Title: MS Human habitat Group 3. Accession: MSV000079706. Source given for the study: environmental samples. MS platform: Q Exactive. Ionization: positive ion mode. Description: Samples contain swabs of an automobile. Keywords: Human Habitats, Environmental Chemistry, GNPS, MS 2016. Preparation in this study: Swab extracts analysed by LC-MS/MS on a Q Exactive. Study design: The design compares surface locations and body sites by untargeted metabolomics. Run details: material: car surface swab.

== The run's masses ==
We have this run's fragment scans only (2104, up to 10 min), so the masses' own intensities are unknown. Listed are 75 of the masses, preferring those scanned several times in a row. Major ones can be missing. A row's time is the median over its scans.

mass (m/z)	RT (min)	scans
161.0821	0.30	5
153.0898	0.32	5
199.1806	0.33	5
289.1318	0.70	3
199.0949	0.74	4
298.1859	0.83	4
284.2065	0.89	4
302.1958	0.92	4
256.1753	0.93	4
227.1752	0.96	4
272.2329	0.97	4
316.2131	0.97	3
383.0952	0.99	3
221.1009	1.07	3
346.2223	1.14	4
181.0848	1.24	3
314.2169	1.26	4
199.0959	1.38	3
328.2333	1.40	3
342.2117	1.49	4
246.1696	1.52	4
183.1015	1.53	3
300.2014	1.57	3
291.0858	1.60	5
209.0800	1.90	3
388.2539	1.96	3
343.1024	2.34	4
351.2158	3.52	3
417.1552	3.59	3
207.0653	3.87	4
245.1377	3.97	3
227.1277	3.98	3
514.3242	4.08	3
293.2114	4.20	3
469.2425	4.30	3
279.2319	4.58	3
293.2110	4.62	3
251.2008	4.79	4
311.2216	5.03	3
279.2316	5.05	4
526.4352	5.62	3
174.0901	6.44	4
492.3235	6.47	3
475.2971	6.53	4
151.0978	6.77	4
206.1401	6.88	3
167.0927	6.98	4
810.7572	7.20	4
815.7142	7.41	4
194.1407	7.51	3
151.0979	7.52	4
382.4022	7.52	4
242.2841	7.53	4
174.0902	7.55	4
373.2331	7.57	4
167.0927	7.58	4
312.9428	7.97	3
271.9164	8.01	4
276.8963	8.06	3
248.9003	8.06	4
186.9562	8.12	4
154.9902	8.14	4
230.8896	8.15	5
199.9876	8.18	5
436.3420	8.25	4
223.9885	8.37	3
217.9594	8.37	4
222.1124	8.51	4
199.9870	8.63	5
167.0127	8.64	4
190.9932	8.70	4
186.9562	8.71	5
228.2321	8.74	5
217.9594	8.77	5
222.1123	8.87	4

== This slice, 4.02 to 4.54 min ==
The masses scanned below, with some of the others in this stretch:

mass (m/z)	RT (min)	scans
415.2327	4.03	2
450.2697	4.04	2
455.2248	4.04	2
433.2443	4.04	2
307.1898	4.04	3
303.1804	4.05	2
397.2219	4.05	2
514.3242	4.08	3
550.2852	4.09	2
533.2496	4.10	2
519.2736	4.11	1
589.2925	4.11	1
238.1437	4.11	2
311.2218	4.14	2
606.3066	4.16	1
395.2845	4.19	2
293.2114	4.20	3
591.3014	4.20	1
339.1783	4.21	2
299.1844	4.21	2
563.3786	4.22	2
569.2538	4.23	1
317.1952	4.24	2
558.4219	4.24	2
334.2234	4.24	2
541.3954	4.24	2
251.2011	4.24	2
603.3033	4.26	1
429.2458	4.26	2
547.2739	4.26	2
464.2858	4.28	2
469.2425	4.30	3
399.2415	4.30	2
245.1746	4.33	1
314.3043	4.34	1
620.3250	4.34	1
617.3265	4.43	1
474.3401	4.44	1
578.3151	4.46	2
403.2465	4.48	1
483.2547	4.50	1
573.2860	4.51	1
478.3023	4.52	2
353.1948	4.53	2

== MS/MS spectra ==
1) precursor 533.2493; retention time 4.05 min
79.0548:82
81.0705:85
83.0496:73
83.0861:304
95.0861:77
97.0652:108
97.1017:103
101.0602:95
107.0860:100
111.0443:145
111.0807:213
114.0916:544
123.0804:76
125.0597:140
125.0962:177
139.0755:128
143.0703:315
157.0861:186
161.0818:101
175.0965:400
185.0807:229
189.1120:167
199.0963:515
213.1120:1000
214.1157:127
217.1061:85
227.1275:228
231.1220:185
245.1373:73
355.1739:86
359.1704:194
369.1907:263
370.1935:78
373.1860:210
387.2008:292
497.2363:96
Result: Fragments with one fitting formula: 125.0962 C8H13O+, 114.0916 C6H12NO+, 111.0807 C7H11O+, 111.0443 C6H7O2+, 107.0860 C8H11+, 101.0602 C5H9O2+, 97.1017 C7H13+, 97.0652 C6H9O+, 95.0861 C7H11+, 83.0861 C6H11+, 83.0496 C5H7O+, 81.0705 C6H9+, 79.0548 C6H7+. Formula candidates: C27H37N2O9+ 0.35.

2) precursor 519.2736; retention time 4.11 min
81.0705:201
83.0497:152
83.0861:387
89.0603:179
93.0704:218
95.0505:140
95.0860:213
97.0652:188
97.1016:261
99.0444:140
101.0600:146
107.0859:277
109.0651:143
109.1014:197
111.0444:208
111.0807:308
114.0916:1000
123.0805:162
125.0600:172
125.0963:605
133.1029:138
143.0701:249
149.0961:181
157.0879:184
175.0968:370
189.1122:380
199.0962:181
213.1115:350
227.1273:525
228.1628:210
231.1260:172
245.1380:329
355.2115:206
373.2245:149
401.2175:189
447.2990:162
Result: Fragments with one fitting formula: 125.0963 C8H13O+, 125.0600 C7H9O2+, 114.0916 C6H12NO+, 111.0807 C7H11O+, 111.0444 C6H7O2+, 109.1014 C8H13+, 109.0651 C7H9O+, 107.0859 C8H11+, 101.0600 C5H9O2+, 99.0444 C5H7O2+, 97.1016 C7H13+, 97.0652 C6H9O+, 95.0860 C7H11+, 93.0704 C7H9+, 89.0603 C4H9O2+, 83.0861 C6H11+, 83.0497 C5H7O+, 81.0705 C6H9+.

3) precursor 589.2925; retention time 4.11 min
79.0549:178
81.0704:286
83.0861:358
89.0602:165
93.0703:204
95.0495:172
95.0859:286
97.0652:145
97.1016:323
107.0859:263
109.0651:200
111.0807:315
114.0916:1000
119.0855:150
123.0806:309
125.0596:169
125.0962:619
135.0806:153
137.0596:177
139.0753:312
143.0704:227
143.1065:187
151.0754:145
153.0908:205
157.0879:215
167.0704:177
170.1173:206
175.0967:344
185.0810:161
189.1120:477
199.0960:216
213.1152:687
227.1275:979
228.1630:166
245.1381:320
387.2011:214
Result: Fragments with one fitting formula: 119.0855 C9H11+, 114.0916 C6H12NO+, 111.0807 C7H11O+, 109.0651 C7H9O+, 107.0859 C8H11+, 97.1016 C7H13+, 97.0652 C6H9O+, 95.0859 C7H11+, 95.0495 C6H7O+, 93.0703 C7H9+, 89.0602 C4H9O2+, 83.0861 C6H11+, 81.0704 C6H9+, 79.0549 C6H7+.

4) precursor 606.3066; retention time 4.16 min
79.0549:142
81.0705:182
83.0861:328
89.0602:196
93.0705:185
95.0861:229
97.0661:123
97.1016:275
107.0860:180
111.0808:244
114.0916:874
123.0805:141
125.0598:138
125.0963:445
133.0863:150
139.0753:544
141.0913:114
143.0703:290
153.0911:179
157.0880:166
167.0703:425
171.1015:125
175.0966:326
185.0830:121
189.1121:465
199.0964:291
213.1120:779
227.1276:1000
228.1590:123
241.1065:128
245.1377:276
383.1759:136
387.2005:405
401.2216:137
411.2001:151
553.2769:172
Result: Fragments with one fitting formula: 141.0913 C8H13O2+, 125.0963 C8H13O+, 114.0916 C6H12NO+, 111.0808 C7H11O+, 107.0860 C8H11+, 97.1016 C7H13+, 95.0861 C7H11+, 93.0705 C7H9+, 89.0602 C4H9O2+, 83.0861 C6H11+, 81.0705 C6H9+, 79.0549 C6H7+. Formula candidates: C35H44NO8+ 0.36.

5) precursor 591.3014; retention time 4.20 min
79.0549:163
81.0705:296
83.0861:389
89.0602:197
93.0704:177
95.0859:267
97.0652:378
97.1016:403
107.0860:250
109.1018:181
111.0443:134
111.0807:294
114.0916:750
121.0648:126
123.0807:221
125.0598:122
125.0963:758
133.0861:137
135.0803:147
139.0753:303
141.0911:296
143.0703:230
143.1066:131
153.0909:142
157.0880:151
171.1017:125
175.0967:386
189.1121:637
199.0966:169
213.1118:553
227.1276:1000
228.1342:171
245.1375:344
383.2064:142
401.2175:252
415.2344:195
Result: Tentative composition C28H47O13+. Estimated probability 0.58.
Peak assignments: 79.0549 = C6H7+; 81.0705 = C6H9+; 83.0861 = C6H11+; 89.0602 = C4H9O2+; 93.0704 = C7H9+; 95.0859 = C7H11+; 97.0652 = C6H9O+; 97.1016 = C7H13+; 107.0860 = C8H11+; 109.1018 = C8H13+; 111.0443 = C6H7O2+; 111.0807 = C7H11O+; 121.0648 = C8H9O+; 123.0807 = C8H11O+; 125.0598 = C7H9O2+; 125.0963 = C8H13O+; 135.0803 = C9H11O+; 139.0753 = C8H11O2+; 141.0911 = C8H13O2+; 143.0703 = C7H11O3+; 143.1066 = C8H15O2+; 153.0909 = C9H13O2+; 171.1017 = C9H15O3+; 175.0967 = C8H15O4+; 189.1121 = C9H17O4+; 199.0966 = C10H15O4+; 213.1118 = C11H17O4+; 227.1276 = C12H19O4+; 383.2064 = C20H31O7+; 401.2175 = C20H33O8+ (C8H14O5 lost); 415.2344 = C21H35O8+ (C7H12O5 lost)

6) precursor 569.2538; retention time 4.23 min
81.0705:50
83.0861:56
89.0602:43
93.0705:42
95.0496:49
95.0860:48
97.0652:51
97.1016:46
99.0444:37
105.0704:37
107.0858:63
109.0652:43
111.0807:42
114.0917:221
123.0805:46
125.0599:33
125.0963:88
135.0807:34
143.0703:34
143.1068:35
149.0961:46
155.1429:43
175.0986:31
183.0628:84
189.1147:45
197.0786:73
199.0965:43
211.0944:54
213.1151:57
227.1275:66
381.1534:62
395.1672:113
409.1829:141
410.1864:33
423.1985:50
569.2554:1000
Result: Mass differences fit C6H10O4 to 423.1985. Fragments with one fitting formula: 135.0807 C9H11O+, 125.0963 C8H13O+, 125.0599 C7H9O2+, 114.0917 C6H12NO+, 111.0807 C7H11O+, 109.0652 C7H9O+, 107.0858 C8H11+, 105.0704 C8H9+, 99.0444 C5H7O2+, 97.1016 C7H13+, 97.0652 C6H9O+, 95.0860 C7H11+, 95.0496 C6H7O+, 93.0705 C7H9+, 89.0602 C4H9O2+, 83.0861 C6H11+, 81.0705 C6H9+. Formula candidates: C32H39N2NaO4P+ 0.24.

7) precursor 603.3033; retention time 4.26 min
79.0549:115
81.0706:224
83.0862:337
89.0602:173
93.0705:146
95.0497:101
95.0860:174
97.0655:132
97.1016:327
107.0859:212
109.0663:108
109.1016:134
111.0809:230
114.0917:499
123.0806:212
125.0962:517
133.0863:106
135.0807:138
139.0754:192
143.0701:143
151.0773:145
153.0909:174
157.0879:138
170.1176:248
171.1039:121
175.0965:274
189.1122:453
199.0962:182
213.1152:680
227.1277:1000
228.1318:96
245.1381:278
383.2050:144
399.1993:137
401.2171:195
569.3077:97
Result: Likely formula C29H46O13 ([M+H]+, ion C29H47O13+). Estimated probability 0.85.
Peak assignments: 79.0549 = C6H7+; 81.0706 = C6H9+; 83.0862 = C6H11+; 89.0602 = C4H9O2+; 93.0705 = C7H9+; 95.0497 = C6H7O+; 95.0860 = C7H11+; 97.0655 = C6H9O+; 97.1016 = C7H13+; 107.0859 = C8H11+; 109.1016 = C8H13+; 111.0809 = C7H11O+; 123.0806 = C8H11O+; 125.0962 = C8H13O+; 135.0807 = C9H11O+; 139.0754 = C8H11O2+; 143.0701 = C7H11O3+; 153.0909 = C9H13O2+; 175.0965 = C8H15O4+; 189.1122 = C9H17O4+; 199.0962 = C10H15O4+; 227.1277 = C12H19O4+; 245.1381 = C12H21O5+; 401.2171 = C20H33O8+

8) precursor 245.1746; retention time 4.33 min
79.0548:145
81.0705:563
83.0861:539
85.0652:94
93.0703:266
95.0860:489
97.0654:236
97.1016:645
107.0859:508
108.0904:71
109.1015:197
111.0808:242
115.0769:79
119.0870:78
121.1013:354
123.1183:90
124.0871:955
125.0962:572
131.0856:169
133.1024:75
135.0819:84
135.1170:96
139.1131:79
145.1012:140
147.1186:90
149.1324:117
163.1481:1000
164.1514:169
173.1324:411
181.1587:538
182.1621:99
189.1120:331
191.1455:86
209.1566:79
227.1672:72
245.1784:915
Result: Mass differences fit C4H8 to 189.1120, CH2O2 + H2O to 181.1587. Fragments with one fitting formula: 124.0871 C6H10N3+, 111.0808 C7H11O+, 109.1015 C8H13+, 97.1016 C7H13+, 97.0654 C6H9O+, 95.0860 C7H11+, 85.0652 C5H9O+, 83.0861 C6H11+, 81.0705 C6H9+.

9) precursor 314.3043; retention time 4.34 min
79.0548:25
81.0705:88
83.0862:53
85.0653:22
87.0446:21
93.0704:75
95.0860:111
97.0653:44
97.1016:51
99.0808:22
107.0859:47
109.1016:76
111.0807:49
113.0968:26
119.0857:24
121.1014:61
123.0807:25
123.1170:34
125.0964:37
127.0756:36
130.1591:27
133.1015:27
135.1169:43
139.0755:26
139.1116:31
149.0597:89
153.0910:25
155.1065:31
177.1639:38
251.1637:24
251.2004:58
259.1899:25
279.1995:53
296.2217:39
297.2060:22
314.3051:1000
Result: Fragments with one fitting formula: 130.1591 C8H20N+, 113.0968 C7H13O+, 111.0807 C7H11O+, 109.1016 C8H13+, 107.0859 C8H11+, 99.0808 C6H11O+, 97.1016 C7H13+, 97.0653 C6H9O+, 95.0860 C7H11+, 93.0704 C7H9+, 87.0446 C4H7O2+, 85.0653 C5H9O+, 83.0862 C6H11+, 81.0705 C6H9+, 79.0548 C6H7+.

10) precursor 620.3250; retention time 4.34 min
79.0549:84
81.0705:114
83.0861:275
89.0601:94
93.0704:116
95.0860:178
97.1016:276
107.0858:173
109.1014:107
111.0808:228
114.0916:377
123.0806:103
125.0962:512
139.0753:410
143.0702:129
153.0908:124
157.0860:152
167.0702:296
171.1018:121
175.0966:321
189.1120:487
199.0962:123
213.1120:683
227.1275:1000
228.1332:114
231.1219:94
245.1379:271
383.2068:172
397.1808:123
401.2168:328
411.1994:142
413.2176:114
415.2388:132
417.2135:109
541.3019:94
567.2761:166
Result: Tentative composition C29H50NO13+. Estimated probability 0.66.
Peak assignments: 79.0549 = C6H7+; 81.0705 = C6H9+; 83.0861 = C6H11+; 89.0601 = C4H9O2+; 93.0704 = C7H9+; 95.0860 = C7H11+; 97.1016 = C7H13+; 107.0858 = C8H11+; 109.1014 = C8H13+; 111.0808 = C7H11O+; 123.0806 = C8H11O+; 125.0962 = C8H13O+; 139.0753 = C8H11O2+; 143.0702 = C7H11O3+; 153.0908 = C9H13O2+; 157.0860 = C8H13O3+; 167.0702 = C9H11O3+; 171.1018 = C9H15O3+; 175.0966 = C8H15O4+; 189.1120 = C9H17O4+; 199.0962 = C10H15O4+; 213.1120 = C11H17O4+; 227.1275 = C12H19O4+; 245.1379 = C12H21O5+; 383.2068 = C20H31O7+; 401.2168 = C20H33O8+; 413.2176 = C21H33O8+; 417.2135 = C20H33O9+; 541.3019 = C28H45O10+ (CH5NO3 lost)

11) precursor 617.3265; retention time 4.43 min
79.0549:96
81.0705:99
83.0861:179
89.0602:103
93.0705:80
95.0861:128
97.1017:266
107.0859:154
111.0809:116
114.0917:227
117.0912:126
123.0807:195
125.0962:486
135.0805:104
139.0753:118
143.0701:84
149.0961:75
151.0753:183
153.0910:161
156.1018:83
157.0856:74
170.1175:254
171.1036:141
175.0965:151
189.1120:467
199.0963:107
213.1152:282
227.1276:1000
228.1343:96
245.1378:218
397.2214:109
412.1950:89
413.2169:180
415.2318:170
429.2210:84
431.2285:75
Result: Fragments with one fitting formula: 125.0962 C8H13O+, 123.0807 C8H11O+, 117.0912 C6H13O2+, 114.0917 C6H12NO+, 111.0809 C7H11O+, 107.0859 C8H11+, 97.1017 C7H13+, 95.0861 C7H11+, 93.0705 C7H9+, 89.0602 C4H9O2+, 83.0861 C6H11+, 81.0705 C6H9+, 79.0549 C6H7+. Formula candidates: C29H49N2O12+ 0.09.

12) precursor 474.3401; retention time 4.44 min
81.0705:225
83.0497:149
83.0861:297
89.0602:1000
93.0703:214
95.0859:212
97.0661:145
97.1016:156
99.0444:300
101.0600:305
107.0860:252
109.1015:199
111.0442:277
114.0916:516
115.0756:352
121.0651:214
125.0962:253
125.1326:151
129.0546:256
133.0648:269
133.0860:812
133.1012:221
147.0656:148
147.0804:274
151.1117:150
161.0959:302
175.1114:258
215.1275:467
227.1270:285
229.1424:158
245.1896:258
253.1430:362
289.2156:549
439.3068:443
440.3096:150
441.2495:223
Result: Fragments with one fitting formula: 125.1326 C9H17+, 125.0962 C8H13O+, 121.0651 C8H9O+, 115.0756 C6H11O2+, 114.0916 C6H12NO+, 111.0442 C6H7O2+, 109.1015 C8H13+, 107.0860 C8H11+, 101.0600 C5H9O2+, 99.0444 C5H7O2+, 97.1016 C7H13+, 95.0859 C7H11+, 93.0703 C7H9+, 89.0602 C4H9O2+, 83.0861 C6H11+, 83.0497 C5H7O+, 81.0705 C6H9+. Formula candidates: C25H48NO7+ 0.15; C23H49NNaO7+ 0.09.

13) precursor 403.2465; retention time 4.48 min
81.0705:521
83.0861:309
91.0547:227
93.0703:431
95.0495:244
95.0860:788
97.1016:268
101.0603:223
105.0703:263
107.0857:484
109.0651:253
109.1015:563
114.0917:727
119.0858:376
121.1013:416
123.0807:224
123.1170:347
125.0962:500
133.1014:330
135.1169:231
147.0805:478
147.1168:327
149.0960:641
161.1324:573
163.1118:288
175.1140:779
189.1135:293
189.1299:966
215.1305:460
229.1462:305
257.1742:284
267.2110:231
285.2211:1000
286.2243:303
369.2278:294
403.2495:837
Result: Likely formula C24H34O5 ([M+H]+, ion C24H35O5+). Estimated probability 0.76.
Peak assignments: 81.0705 = C6H9+; 83.0861 = C6H11+; 91.0547 = C7H7+; 93.0703 = C7H9+; 95.0495 = C6H7O+; 95.0860 = C7H11+; 97.1016 = C7H13+; 101.0603 = C5H9O2+; 105.0703 = C8H9+; 107.0857 = C8H11+; 109.0651 = C7H9O+; 109.1015 = C8H13+; 119.0858 = C9H11+; 121.1013 = C9H13+; 123.0807 = C8H11O+; 123.1170 = C9H15+; 125.0962 = C8H13O+; 135.1169 = C10H15+; 147.0805 = C10H11O+; 147.1168 = C11H15+; 149.0960 = C10H13O+; 161.1324 = C12H17+; 163.1118 = C11H15O+; 189.1135 = C9H17O4+; 257.1742 = C14H25O4+ (C10H10O lost); 267.2110 = C20H27+ (C4H8O5 lost); 285.2211 = C20H29O+ (C4H6O4 lost); 403.2495 = C24H35O5+ (precursor)

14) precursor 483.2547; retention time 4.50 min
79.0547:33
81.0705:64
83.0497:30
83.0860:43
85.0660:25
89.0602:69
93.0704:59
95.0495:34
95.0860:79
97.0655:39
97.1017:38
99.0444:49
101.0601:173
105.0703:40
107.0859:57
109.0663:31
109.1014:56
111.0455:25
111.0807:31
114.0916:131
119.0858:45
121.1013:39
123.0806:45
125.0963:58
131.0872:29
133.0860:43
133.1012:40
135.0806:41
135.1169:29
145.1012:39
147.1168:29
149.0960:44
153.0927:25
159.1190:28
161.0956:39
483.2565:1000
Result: Tentative composition C23H40NaO9+. Another ion of the same compound would help confirm this. Estimated probability 0.61.
Peak assignments: 79.0547 = C6H7+; 81.0705 = C6H9+; 83.0497 = C5H7O+; 83.0860 = C6H11+; 89.0602 = C4H9O2+; 93.0704 = C7H9+; 95.0495 = C6H7O+; 95.0860 = C7H11+; 97.0655 = C6H9O+; 97.1017 = C7H13+; 99.0444 = C5H7O2+; 101.0601 = C5H9O2+; 105.0703 = C8H9+; 107.0859 = C8H11+; 109.1014 = C8H13+; 111.0807 = C7H11O+; 119.0858 = C9H11+; 121.1013 = C9H13+; 123.0806 = C8H11O+; 125.0963 = C8H13O+; 135.0806 = C9H11O+; 135.1169 = C10H15+; 145.1012 = C11H13+; 147.1168 = C11H15+; 149.0960 = C10H13O+; 161.0956 = C11H13O+; 483.2565 = C23H40NaO9+ (precursor)

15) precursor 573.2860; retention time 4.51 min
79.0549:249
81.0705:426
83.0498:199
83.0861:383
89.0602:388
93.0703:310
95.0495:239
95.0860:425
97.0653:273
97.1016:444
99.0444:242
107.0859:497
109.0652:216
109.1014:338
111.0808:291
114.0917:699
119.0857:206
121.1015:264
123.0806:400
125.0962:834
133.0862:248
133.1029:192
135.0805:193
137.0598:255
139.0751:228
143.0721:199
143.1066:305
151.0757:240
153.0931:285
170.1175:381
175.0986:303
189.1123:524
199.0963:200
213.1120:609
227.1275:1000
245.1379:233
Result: Fragments with one fitting formula: 125.0962 C8H13O+, 123.0806 C8H11O+, 121.1015 C9H13+, 119.0857 C9H11+, 114.0917 C6H12NO+, 111.0808 C7H11O+, 109.1014 C8H13+, 109.0652 C7H9O+, 107.0859 C8H11+, 99.0444 C5H7O2+, 97.1016 C7H13+, 97.0653 C6H9O+, 95.0860 C7H11+, 95.0495 C6H7O+, 93.0703 C7H9+, 89.0602 C4H9O2+, 83.0861 C6H11+, 83.0498 C5H7O+, 81.0705 C6H9+, 79.0549 C6H7+.

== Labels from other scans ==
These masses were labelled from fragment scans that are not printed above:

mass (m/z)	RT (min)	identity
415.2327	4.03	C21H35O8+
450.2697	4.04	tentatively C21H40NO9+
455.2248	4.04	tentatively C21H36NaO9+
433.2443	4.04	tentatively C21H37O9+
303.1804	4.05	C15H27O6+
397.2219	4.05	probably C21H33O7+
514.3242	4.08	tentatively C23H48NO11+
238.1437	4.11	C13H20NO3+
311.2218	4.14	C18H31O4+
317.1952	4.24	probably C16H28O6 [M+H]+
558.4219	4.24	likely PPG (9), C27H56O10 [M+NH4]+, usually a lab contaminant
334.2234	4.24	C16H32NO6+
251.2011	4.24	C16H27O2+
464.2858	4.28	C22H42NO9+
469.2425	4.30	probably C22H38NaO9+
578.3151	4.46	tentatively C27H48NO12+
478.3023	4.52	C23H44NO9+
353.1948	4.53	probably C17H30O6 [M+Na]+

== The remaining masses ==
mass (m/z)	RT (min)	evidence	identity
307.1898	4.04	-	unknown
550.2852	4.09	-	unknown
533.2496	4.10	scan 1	unknown
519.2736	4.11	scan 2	unknown
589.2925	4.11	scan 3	unknown
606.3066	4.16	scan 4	unknown
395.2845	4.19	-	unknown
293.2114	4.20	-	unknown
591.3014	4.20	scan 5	tentatively C28H47O13+
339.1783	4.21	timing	probably [M+Na]+ of the molecule that gives 317.1952 (C16H28O6)
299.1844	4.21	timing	probably [M+H-H2O]+ of the molecule that gives 317.1952 (C16H28O6)
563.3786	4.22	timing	probably [M+Na]+ of the molecule that gives 558.4219 (likely PPG (9)), usually a lab contaminant
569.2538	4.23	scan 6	unknown
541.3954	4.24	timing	probably [M+H]+ of the molecule that gives 558.4219 (likely PPG (9)), usually a lab contaminant
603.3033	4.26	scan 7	probably C29H46O13 [M+H]+
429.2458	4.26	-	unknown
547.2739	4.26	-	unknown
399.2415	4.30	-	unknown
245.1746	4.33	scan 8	unknown
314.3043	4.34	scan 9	unknown
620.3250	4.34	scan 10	tentatively C29H50NO13+
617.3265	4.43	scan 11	unknown
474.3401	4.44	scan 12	unknown
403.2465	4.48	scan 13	probably C24H34O5 [M+H]+
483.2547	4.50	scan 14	tentatively C23H40NaO9+
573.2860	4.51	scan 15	unknown

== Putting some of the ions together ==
- At 4.24 min, 3 masses probably come from one molecule, C16H28O6: 317.1952 [M+H]+, 339.1783 [M+Na]+ and 299.1844 [M+H-H2O]+.
- At 4.24 min, 3 masses probably come from one molecule, likely PPG (9) (C27H56O10), usually a lab contaminant: 558.4219 [M+NH4]+, 541.3954 [M+H]+ and 563.3786 [M+Na]+.